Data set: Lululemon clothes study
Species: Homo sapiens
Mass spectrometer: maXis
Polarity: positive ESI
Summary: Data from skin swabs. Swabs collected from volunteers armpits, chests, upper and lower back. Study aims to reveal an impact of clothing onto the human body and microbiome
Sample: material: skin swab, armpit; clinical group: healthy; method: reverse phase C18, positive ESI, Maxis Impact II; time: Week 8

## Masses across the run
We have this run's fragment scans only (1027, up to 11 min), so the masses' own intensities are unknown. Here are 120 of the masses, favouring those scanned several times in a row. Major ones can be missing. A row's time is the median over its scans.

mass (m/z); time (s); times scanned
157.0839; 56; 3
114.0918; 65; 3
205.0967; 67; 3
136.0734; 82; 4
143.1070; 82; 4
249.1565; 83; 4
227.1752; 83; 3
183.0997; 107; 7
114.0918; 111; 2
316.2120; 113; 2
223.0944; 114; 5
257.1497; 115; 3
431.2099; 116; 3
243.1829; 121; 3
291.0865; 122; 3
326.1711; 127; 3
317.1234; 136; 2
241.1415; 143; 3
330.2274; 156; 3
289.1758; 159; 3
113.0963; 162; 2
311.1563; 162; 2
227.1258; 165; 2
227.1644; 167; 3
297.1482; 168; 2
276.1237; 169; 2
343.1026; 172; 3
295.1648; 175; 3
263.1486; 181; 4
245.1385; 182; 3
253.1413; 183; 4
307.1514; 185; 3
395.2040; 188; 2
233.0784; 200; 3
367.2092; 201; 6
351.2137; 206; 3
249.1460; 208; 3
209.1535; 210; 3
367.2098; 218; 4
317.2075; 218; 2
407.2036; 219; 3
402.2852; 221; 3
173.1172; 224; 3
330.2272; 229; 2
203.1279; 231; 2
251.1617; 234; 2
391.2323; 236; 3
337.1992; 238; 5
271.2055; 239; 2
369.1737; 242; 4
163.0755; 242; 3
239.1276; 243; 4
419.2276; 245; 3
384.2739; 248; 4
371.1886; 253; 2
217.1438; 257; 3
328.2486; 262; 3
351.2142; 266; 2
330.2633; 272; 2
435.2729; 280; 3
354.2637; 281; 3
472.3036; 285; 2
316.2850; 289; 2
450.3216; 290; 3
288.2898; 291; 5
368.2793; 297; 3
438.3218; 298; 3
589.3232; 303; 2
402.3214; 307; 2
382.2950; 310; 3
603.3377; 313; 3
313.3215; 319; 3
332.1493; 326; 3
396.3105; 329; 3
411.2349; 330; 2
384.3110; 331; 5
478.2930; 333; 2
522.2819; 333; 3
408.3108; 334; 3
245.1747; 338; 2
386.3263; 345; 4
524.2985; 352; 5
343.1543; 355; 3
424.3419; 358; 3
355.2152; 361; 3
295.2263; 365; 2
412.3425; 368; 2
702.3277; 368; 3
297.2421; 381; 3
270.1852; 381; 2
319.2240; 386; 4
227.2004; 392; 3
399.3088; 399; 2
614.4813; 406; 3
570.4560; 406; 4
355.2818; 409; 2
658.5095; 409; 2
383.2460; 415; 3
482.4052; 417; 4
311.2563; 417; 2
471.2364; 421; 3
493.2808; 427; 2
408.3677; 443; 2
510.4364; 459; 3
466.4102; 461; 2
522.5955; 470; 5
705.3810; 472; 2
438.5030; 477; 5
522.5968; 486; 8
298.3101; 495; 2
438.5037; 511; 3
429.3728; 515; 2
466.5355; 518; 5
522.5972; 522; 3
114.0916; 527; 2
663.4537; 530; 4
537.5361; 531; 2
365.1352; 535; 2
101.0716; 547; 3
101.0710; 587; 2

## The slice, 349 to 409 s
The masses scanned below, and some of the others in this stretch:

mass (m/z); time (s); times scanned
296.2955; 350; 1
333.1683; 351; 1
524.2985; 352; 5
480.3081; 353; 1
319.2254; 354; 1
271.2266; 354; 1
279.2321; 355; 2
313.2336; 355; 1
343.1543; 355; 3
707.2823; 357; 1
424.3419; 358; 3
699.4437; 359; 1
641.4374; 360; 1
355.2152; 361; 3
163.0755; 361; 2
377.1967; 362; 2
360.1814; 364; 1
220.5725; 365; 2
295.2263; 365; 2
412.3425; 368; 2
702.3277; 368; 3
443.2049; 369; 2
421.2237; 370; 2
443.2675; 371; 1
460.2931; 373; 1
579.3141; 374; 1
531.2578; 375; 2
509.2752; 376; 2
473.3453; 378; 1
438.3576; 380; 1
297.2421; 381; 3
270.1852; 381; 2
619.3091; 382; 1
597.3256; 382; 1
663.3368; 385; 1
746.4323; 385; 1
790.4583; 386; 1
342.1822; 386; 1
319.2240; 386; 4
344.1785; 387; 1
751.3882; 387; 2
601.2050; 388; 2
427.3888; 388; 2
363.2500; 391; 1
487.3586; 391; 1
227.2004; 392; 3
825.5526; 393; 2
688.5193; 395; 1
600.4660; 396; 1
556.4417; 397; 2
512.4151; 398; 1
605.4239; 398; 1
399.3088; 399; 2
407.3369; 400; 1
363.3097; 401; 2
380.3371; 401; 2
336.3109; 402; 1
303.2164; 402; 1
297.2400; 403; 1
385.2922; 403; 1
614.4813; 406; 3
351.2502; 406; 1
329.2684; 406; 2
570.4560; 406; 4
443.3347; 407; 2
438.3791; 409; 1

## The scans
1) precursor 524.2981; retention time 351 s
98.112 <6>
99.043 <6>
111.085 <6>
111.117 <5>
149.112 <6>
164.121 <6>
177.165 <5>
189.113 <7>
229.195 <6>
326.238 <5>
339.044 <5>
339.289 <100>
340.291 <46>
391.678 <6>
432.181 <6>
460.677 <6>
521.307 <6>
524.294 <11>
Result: Ion formula probably C24H47NO9P+. Class: Glycerophospholipids.

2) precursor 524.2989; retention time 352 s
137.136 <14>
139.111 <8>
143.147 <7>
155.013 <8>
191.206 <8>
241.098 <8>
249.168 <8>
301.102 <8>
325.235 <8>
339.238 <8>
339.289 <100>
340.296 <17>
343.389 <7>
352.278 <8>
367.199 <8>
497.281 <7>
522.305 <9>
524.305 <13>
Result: Ion formula probably C24H47NO9P+. Class: Glycerophospholipids.

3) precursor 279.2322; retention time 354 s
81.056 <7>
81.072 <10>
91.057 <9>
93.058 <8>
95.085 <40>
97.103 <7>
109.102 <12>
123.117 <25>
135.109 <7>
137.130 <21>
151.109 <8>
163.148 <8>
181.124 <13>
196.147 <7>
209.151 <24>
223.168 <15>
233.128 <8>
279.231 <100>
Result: Mass differences fit C4H8 to 223.168. Ion formula C18H31O2+; adduct and structure open.

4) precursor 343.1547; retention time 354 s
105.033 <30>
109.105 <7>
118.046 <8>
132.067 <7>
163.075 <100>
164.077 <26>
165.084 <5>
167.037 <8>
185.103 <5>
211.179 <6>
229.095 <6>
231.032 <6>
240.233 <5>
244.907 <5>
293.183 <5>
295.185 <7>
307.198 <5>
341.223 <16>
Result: Tentatively Di(propylene glycol) dibenzoate, CC(COCC(C)OC(=O)c1ccccc1)OC(=O)c1ccccc1 (C20H22O5, [M+H]+). Class: Benzene and substituted derivatives.
Ranked candidates for C20H22O5 [M+H]+:
- 0.60 Di(propylene glycol) dibenzoate, CC(COCC(C)OC(=O)c1ccccc1)OC(=O)c1ccccc1
- 0.08 2-(2-benzoyloxypropoxy)propyl benzoate, CC(COC(=O)c1ccccc1)OCC(C)OC(=O)c1ccccc1
- 0.06 3-(3-benzoyloxypropoxy)propyl benzoate, O=C(OCCCOCCCOC(=O)c1ccccc1)c1ccccc1
- 0.26 none of these

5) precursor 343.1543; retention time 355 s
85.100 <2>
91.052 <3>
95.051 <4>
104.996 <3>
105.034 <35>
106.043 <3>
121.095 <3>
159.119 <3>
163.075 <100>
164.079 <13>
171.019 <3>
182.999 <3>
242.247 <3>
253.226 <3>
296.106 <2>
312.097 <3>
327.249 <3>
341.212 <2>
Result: Tentatively Di(propylene glycol) dibenzoate, CC(COCC(C)OC(=O)c1ccccc1)OC(=O)c1ccccc1 (C20H22O5, [M+H]+).
Ranked candidates for C20H22O5 [M+H]+:
- 0.58 Di(propylene glycol) dibenzoate, CC(COCC(C)OC(=O)c1ccccc1)OC(=O)c1ccccc1
- 0.11 2-(2-benzoyloxypropoxy)propyl benzoate, CC(COC(=O)c1ccccc1)OCC(C)OC(=O)c1ccccc1
- 0.10 3-(3-benzoyloxypropoxy)propyl benzoate, O=C(OCCCOCCCOC(=O)c1ccccc1)c1ccccc1
- 0.09 2-(1-benzoyloxypropan-2-yloxy)propyl benzoate, CC(COC(=O)c1ccccc1)OC(C)COC(=O)c1ccccc1
- 0.12 none of these

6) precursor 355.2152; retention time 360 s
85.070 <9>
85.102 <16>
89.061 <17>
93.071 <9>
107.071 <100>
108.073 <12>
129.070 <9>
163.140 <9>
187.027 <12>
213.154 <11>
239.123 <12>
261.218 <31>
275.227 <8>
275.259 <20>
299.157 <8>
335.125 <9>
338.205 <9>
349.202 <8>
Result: Mass differences fit SO3 to 275.259. Tentatively 2-(2-dodecoxyethoxy)ethyl hydrogen sulfate, CCCCCCCCCCCCOCCOCCOS(=O)(=O)O or a related isomer (C16H34O6S, [M+H]+). Class: Organic sulfuric acids and derivatives. A better scan would help confirm this.

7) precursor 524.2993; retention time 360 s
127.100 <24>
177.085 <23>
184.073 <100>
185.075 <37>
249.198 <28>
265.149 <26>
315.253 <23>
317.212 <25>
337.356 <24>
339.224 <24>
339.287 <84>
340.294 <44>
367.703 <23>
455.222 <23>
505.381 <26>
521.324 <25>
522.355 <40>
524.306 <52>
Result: Unassigned.

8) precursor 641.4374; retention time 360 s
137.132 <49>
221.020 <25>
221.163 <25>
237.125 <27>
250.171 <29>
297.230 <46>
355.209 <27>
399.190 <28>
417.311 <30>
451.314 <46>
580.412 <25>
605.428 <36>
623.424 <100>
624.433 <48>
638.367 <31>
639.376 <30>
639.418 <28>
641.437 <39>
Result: Mass differences fit H2O to 623.424. Ranked ion formulas (unconfirmed): C34H61N2O9+ 0.16.

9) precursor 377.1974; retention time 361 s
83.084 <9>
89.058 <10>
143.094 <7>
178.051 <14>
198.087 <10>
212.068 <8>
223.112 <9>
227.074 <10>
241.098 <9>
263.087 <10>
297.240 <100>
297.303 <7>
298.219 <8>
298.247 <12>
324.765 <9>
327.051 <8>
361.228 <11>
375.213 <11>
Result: Elutes with scan 6, and together they fit one molecule, C16H34O6S, as [M+H]+ there and [M+Na]+ here. So this ion is probably C16H34NaO6S+.
Ranked candidates for C16H34O6S [M+Na]+:
- 0.33 2-(2-dodecoxyethoxy)ethyl hydrogen sulfate, CCCCCCCCCCCCOCCOCCOS(=O)(=O)O
- 0.67 none of these

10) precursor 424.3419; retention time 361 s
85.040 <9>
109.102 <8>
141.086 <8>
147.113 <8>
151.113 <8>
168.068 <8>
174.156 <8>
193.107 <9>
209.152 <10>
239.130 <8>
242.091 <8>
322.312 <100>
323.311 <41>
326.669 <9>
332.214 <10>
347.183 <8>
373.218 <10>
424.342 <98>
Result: Ion formula probably C25H46NO4+.

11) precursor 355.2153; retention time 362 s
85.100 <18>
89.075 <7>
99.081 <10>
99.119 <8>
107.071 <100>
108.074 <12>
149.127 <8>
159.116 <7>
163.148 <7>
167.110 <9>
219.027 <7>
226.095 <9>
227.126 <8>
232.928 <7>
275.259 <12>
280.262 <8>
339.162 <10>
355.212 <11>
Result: Mass differences fit SO3 to 275.259. [M+H]+ of C16H34O6S; probably 2-(2-dodecoxyethoxy)ethyl hydrogen sulfate, CCCCCCCCCCCCOCCOCCOS(=O)(=O)O or a near isomer. Class: Organic sulfuric acids and derivatives. A better scan would help confirm this.

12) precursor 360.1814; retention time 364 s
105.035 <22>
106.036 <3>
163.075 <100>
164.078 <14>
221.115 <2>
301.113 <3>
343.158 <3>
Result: Tentatively Di(propylene glycol) dibenzoate, CC(COCC(C)OC(=O)c1ccccc1)OC(=O)c1ccccc1 (C20H22O5, [M+NH4]+). Class: Benzene and substituted derivatives.
Ranked candidates for C20H22O5 [M+NH4]+:
- 0.61 Di(propylene glycol) dibenzoate, CC(COCC(C)OC(=O)c1ccccc1)OC(=O)c1ccccc1
- 0.14 2-(2-benzoyloxypropoxy)propyl benzoate, CC(COC(=O)c1ccccc1)OCC(C)OC(=O)c1ccccc1
- 0.06 2-(1-benzoyloxypropan-2-yloxy)propyl benzoate, CC(COC(=O)c1ccccc1)OC(C)COC(=O)c1ccccc1
- 0.04 3-(3-benzoyloxypropoxy)propyl benzoate, O=C(OCCCOCCCOC(=O)c1ccccc1)c1ccccc1
- 0.15 none of these

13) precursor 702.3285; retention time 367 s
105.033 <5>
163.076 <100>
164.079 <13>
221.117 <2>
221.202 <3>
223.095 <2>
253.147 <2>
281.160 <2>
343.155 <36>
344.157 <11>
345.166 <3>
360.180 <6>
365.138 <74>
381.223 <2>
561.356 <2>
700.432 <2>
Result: Appears at about the same time as scan 12, and together they fit one molecule, C20H22O5, as [M+NH4]+ there and [2M+NH4]+ here. That would make the ion C40H48NO10+.

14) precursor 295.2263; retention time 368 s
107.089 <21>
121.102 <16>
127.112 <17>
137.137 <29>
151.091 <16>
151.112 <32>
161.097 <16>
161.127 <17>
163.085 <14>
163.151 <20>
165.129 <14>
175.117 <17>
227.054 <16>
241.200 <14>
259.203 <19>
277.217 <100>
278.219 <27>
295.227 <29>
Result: Mass differences fit H2O to 277.217. Ion formula C18H31O3+; adduct and structure open. Some main peaks are unassigned, so the spectrum may be mixed.

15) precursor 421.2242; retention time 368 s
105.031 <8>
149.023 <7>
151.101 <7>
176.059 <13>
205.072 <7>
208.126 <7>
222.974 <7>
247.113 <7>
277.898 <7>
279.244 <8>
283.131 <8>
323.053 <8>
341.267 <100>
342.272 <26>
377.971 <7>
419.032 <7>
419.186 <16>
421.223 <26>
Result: Mass differences fit SO3 to 341.267. C18H38NaO7S+; most likely C18H38O7S as [M+Na]+. No structure assigned. Class: Organic sulfuric acids and derivatives. A better scan would help confirm this.
Ranked candidates for C18H38O7S [M+Na]+:
- 0.37 2-[2-(2-dodecoxyethoxy)ethoxy]ethyl hydrogen sulfate, CCCCCCCCCCCCOCCOCCOCCOS(=O)(=O)O
- 0.63 none of these

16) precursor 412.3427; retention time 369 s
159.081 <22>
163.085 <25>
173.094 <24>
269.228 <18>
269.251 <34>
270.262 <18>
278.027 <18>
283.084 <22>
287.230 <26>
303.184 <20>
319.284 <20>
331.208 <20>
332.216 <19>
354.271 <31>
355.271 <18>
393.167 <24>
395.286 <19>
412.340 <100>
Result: Ion formula C24H46NO4+; adduct and structure open. A better scan would help confirm this. Some main peaks are unassigned, so the spectrum may be mixed.

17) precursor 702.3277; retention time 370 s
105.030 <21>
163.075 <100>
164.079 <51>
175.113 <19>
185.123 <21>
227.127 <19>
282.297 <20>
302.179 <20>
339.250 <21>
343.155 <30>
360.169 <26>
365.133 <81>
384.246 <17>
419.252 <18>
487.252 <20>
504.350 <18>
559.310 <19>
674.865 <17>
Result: Appears at about the same time as scan 12, and together they fit one molecule, C20H22O5, as [M+NH4]+ there and [2M+NH4]+ here. The ion is then C40H48NO10+.

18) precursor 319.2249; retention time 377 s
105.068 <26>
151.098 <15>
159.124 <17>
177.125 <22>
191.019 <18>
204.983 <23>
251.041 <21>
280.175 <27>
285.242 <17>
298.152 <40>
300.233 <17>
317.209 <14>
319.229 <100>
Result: Ion formula probably C20H31O3+. A better scan would help confirm this. Some main peaks are unassigned, so the spectrum may be mixed.

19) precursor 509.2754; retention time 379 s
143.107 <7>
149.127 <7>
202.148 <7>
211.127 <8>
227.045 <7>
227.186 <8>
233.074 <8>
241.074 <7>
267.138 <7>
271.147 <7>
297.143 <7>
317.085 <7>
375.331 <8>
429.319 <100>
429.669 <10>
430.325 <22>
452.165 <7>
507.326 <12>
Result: Mass differences fit SO3 to 429.319. Tentatively C12-alkyl-5-ethoxy-sulfate, CCCCCCCCCCCCOCCOCCOCCOCCOCCOS(=O)(=O)O or a related isomer (C22H46O9S, [M+Na]+). Class: Organic sulfuric acids and derivatives. Another ion of the same compound would help confirm this.

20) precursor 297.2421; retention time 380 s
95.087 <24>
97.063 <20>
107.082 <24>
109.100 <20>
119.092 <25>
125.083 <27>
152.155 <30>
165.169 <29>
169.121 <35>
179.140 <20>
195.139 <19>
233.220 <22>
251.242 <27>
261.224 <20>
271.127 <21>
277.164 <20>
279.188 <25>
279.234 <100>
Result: Mass differences fit H2O to 279.234, 2 H2O to 261.224. Ion formula C18H33O3+; adduct and structure open.

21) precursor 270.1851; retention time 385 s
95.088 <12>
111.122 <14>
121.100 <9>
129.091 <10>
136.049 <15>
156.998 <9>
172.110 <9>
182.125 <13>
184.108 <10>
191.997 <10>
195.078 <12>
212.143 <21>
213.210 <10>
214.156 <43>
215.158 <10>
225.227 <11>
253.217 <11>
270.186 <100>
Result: Ion formula C18H24NO+; adduct and structure open. A better scan would help confirm this.

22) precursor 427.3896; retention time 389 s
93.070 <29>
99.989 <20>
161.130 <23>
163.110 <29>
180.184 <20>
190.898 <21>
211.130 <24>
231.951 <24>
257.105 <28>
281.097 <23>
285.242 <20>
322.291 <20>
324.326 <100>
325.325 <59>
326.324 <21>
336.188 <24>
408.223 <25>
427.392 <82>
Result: Ion formula C25H51N2O3+; adduct and structure open. A better scan would help confirm this.

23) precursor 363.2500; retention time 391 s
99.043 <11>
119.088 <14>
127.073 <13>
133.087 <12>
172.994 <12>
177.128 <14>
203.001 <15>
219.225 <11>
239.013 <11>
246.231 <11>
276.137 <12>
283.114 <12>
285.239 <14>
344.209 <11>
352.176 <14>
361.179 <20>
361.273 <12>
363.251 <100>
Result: Ion formula probably C22H35O4+. This spectrum alone may not be enough to confirm it.

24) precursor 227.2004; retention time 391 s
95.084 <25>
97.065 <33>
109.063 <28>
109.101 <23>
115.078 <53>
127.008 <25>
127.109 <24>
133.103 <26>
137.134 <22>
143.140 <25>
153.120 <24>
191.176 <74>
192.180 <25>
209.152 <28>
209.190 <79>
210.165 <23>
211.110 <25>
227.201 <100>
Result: Mass differences fit H2O to 209.190. Ion formula C14H27O2+; adduct and structure open. Some main peaks are unassigned, so the spectrum may be mixed.

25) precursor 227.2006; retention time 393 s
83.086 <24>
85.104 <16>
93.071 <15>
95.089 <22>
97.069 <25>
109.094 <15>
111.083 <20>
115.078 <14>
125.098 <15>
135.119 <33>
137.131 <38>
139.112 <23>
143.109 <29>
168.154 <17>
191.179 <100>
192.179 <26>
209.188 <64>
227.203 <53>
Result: Mass differences fit 2 H2O to 191.179. Ion formula C14H27O2+; adduct and structure open.

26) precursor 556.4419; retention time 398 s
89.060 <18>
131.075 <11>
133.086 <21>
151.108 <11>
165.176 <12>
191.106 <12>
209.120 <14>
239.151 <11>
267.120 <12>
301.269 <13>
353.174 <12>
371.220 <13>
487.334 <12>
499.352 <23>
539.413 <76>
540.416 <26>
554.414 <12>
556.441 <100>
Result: Mass differences fit NH3 to 539.413. Ion formula C28H62NO9+; adduct and structure open. A better scan would help confirm this.

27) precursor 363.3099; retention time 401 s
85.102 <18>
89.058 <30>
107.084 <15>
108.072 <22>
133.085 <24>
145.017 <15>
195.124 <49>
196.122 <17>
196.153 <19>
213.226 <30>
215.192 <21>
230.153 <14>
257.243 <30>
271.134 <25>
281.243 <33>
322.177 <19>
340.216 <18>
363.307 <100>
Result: Tentatively 3,6,9,12-Tetraoxatetracosan-1-ol, CCCCCCCCCCCCOCCOCCOCCOCCO or a related isomer (C20H42O5, [M+H]+). Some main peaks are unassigned, so the spectrum may be mixed.

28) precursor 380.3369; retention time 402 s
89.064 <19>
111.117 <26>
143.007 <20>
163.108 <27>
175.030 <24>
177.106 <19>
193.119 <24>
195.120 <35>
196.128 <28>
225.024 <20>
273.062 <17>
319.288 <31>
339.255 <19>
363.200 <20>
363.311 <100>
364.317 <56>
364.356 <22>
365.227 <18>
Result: Elutes with scan 27, and together they fit one molecule, C20H42O5, as [M+H]+ there and [M+NH4]+ here. Mass differences fit NH3 to 363.311. Tentatively 3,6,9,12-Tetraoxatetracosan-1-ol, CCCCCCCCCCCCOCCOCCOCCOCCO or a related isomer (C20H42O5, [M+NH4]+). Some main peaks are unassigned, so the spectrum may be mixed.

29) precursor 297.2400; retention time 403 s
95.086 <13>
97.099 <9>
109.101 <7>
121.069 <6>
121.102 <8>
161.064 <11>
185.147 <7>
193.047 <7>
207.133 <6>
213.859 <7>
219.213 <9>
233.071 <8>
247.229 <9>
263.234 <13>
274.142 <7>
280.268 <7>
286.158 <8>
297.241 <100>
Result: Ion formula probably C16H34NaO3+. Another ion of the same compound would help confirm this.

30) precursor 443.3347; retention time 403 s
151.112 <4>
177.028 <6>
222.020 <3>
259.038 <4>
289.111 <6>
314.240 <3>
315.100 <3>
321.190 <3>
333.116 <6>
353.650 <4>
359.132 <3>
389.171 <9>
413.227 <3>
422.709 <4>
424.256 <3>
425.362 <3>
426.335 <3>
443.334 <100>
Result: Ion formula probably C23H48NaO6+. Another ion of the same compound would help confirm this.

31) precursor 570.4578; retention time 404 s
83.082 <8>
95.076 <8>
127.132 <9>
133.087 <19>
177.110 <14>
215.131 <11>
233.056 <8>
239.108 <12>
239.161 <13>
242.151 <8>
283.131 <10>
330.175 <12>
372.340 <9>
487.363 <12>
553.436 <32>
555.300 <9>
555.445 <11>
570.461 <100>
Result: Mass differences fit NH3 to 553.436. Ion formula C29H64NO9+; adduct and structure open. A better scan would help confirm this.

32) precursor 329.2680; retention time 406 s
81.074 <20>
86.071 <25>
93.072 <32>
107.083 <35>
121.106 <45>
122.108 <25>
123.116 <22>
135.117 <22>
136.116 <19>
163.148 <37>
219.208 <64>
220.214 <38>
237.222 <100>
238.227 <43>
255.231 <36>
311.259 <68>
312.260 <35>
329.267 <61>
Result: Mass differences fit H2O to 311.259. Probably MG 16:1, C19H36O4, as [M+H]+.

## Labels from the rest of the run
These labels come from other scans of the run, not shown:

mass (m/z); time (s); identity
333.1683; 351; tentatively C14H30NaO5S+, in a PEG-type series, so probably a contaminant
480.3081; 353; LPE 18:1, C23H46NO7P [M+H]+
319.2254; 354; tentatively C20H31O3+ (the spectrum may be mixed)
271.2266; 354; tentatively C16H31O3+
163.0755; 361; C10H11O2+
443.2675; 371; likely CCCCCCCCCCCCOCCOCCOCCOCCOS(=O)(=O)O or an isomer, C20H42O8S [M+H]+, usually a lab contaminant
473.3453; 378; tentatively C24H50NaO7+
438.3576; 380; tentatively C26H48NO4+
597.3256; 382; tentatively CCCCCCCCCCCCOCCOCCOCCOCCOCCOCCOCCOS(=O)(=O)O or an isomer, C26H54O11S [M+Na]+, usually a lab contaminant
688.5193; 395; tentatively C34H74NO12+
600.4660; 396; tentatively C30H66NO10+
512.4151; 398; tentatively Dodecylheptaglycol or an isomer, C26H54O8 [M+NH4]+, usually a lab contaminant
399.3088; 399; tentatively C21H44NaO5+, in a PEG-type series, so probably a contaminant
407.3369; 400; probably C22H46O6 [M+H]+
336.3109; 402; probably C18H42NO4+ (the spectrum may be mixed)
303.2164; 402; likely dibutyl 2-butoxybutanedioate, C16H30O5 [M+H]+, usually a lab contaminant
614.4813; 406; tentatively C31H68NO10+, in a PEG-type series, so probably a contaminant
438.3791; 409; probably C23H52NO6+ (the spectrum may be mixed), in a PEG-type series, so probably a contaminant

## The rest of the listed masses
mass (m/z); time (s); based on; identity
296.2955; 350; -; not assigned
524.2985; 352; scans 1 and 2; tentatively C24H47NO9P+
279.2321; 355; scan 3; probably C18H31O2+
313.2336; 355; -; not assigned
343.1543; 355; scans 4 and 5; tentatively Di(propylene glycol) dibenzoate, C20H22O5 [M+H]+, usually a lab contaminant
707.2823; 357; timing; probably [2M+Na]+ of the molecule that gives 343.1543 (tentatively Di(propylene glycol) dibenzoate), usually a lab contaminant
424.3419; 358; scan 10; tentatively C25H46NO4+
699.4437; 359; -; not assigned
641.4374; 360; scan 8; not assigned
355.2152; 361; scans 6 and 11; likely 2-(2-dodecoxyethoxy)ethyl hydrogen sulfate or an isomer, C16H34O6S [M+H]+, usually a lab contaminant
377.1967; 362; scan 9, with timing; probably [M+Na]+ of the molecule that gives 355.2152 (likely 2-(2-dodecoxyethoxy)ethyl hydrogen sulfate or an isomer), usually a lab contaminant
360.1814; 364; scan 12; tentatively Di(propylene glycol) dibenzoate, C20H22O5 [M+NH4]+, usually a lab contaminant
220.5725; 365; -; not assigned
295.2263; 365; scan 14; probably C18H31O3+ (the spectrum may be mixed)
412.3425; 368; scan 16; probably C24H46NO4+ (the spectrum may be mixed)
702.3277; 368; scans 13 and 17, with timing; probably [2M+NH4]+ of the molecule that gives 360.1814 (tentatively Di(propylene glycol) dibenzoate), usually a lab contaminant
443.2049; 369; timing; probably [M+2Na-H]+ of the molecule that gives 421.2237 (C18H38O7S), in a PEG-type series, so probably a contaminant
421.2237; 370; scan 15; probably C18H38O7S [M+Na]+, in a PEG-type series, so probably a contaminant
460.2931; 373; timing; probably [M+NH4]+ of the molecule that gives 443.2675 (likely CCCCCCCCCCCCOCCOCCOCCOCCOS(=O)(=O)O or an isomer), usually a lab contaminant
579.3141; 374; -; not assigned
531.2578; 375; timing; probably [M+2Na-H]+ of the molecule that gives 509.2752 (tentatively C12-alkyl-5-ethoxy-sulfate or an isomer), usually a lab contaminant
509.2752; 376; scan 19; tentatively C12-alkyl-5-ethoxy-sulfate or an isomer, C22H46O9S [M+Na]+, usually a lab contaminant
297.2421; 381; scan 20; probably C18H33O3+
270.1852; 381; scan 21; probably C18H24NO+
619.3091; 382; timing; probably [M+2Na-H]+ of the molecule that gives 597.3256 (tentatively CCCCCCCCCCCCOCCOCCOCCOCCOCCOCCOCCOS(=O)(=O)O or an isomer), usually a lab contaminant
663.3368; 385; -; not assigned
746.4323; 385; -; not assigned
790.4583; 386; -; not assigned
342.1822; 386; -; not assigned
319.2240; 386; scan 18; tentatively C20H31O3+ (the spectrum may be mixed)
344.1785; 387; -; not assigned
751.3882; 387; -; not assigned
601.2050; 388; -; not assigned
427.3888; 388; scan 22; probably C25H51N2O3+
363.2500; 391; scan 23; tentatively C22H35O4+
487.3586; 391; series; likely an ethoxylated polymer, one of a series 44.026 Da apart in neutral mass
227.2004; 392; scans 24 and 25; probably C14H27O2+ (the spectrum may be mixed)
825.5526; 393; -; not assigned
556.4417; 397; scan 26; probably C28H62NO9+
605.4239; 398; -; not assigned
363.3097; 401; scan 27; tentatively 3,6,9,12-Tetraoxatetracosan-1-ol or an isomer, C20H42O5 [M+H]+ (the spectrum may be mixed), usually a lab contaminant
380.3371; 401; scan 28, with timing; probably [M+NH4]+ of the molecule that gives 363.3097 (tentatively 3,6,9,12-Tetraoxatetracosan-1-ol or an isomer), usually a lab contaminant
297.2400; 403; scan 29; tentatively C16H34NaO3+
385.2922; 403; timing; probably [M+Na]+ of the molecule that gives 363.3097 (tentatively 3,6,9,12-Tetraoxatetracosan-1-ol or an isomer), usually a lab contaminant
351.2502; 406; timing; probably [M+Na]+ of the molecule that gives 329.2684 (likely MG 16:1)
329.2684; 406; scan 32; likely MG 16:1, C19H36O4 [M+H]+
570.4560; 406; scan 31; probably C29H64NO9+, in a PEG-type series, so probably a contaminant
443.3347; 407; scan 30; tentatively C23H48NaO6+, in a PEG-type series, so probably a contaminant

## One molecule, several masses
- At 355 s, 2 masses probably come from one molecule, tentatively Di(propylene glycol) dibenzoate (C20H22O5), usually a lab contaminant: 343.1543 [M+H]+ and 707.2823 [2M+Na]+.
- At 361 s, 2 masses probably come from one molecule, likely 2-(2-dodecoxyethoxy)ethyl hydrogen sulfate or an isomer (C16H34O6S), usually a lab contaminant: 355.2152 [M+H]+ and 377.1967 [M+Na]+.
- At 364 s, 2 masses probably come from one molecule, tentatively Di(propylene glycol) dibenzoate (C20H22O5), usually a lab contaminant: 360.1814 [M+NH4]+ and 702.3277 [2M+NH4]+.
- At 370 s, 2 masses probably come from one molecule, C18H38O7S, in a PEG-type series, so probably a contaminant: 421.2237 [M+Na]+ and 443.2049 [M+2Na-H]+.
- At 371 s, 2 masses probably come from one molecule, likely CCCCCCCCCCCCOCCOCCOCCOCCOS(=O)(=O)O or an isomer (C20H42O8S), usually a lab contaminant: 443.2675 [M+H]+ and 460.2931 [M+NH4]+.
- At 376 s, 2 masses probably come from one molecule, tentatively C12-alkyl-5-ethoxy-sulfate or an isomer (C22H46O9S), usually a lab contaminant: 509.2752 [M+Na]+ and 531.2578 [M+2Na-H]+.
- At 382 s, 2 masses probably come from one molecule, tentatively CCCCCCCCCCCCOCCOCCOCCOCCOCCOCCOCCOS(=O)(=O)O or an isomer (C26H54O11S), usually a lab contaminant: 597.3256 [M+Na]+ and 619.3091 [M+2Na-H]+.
- At 401 s, 3 masses probably come from one molecule, tentatively 3,6,9,12-Tetraoxatetracosan-1-ol or an isomer (C20H42O5), usually a lab contaminant: 363.3097 [M+H]+, 385.2922 [M+Na]+ and 380.3371 [M+NH4]+.
- At 406 s, 2 masses probably come from one molecule, likely MG 16:1 (C19H36O4): 329.2684 [M+H]+ and 351.2502 [M+Na]+.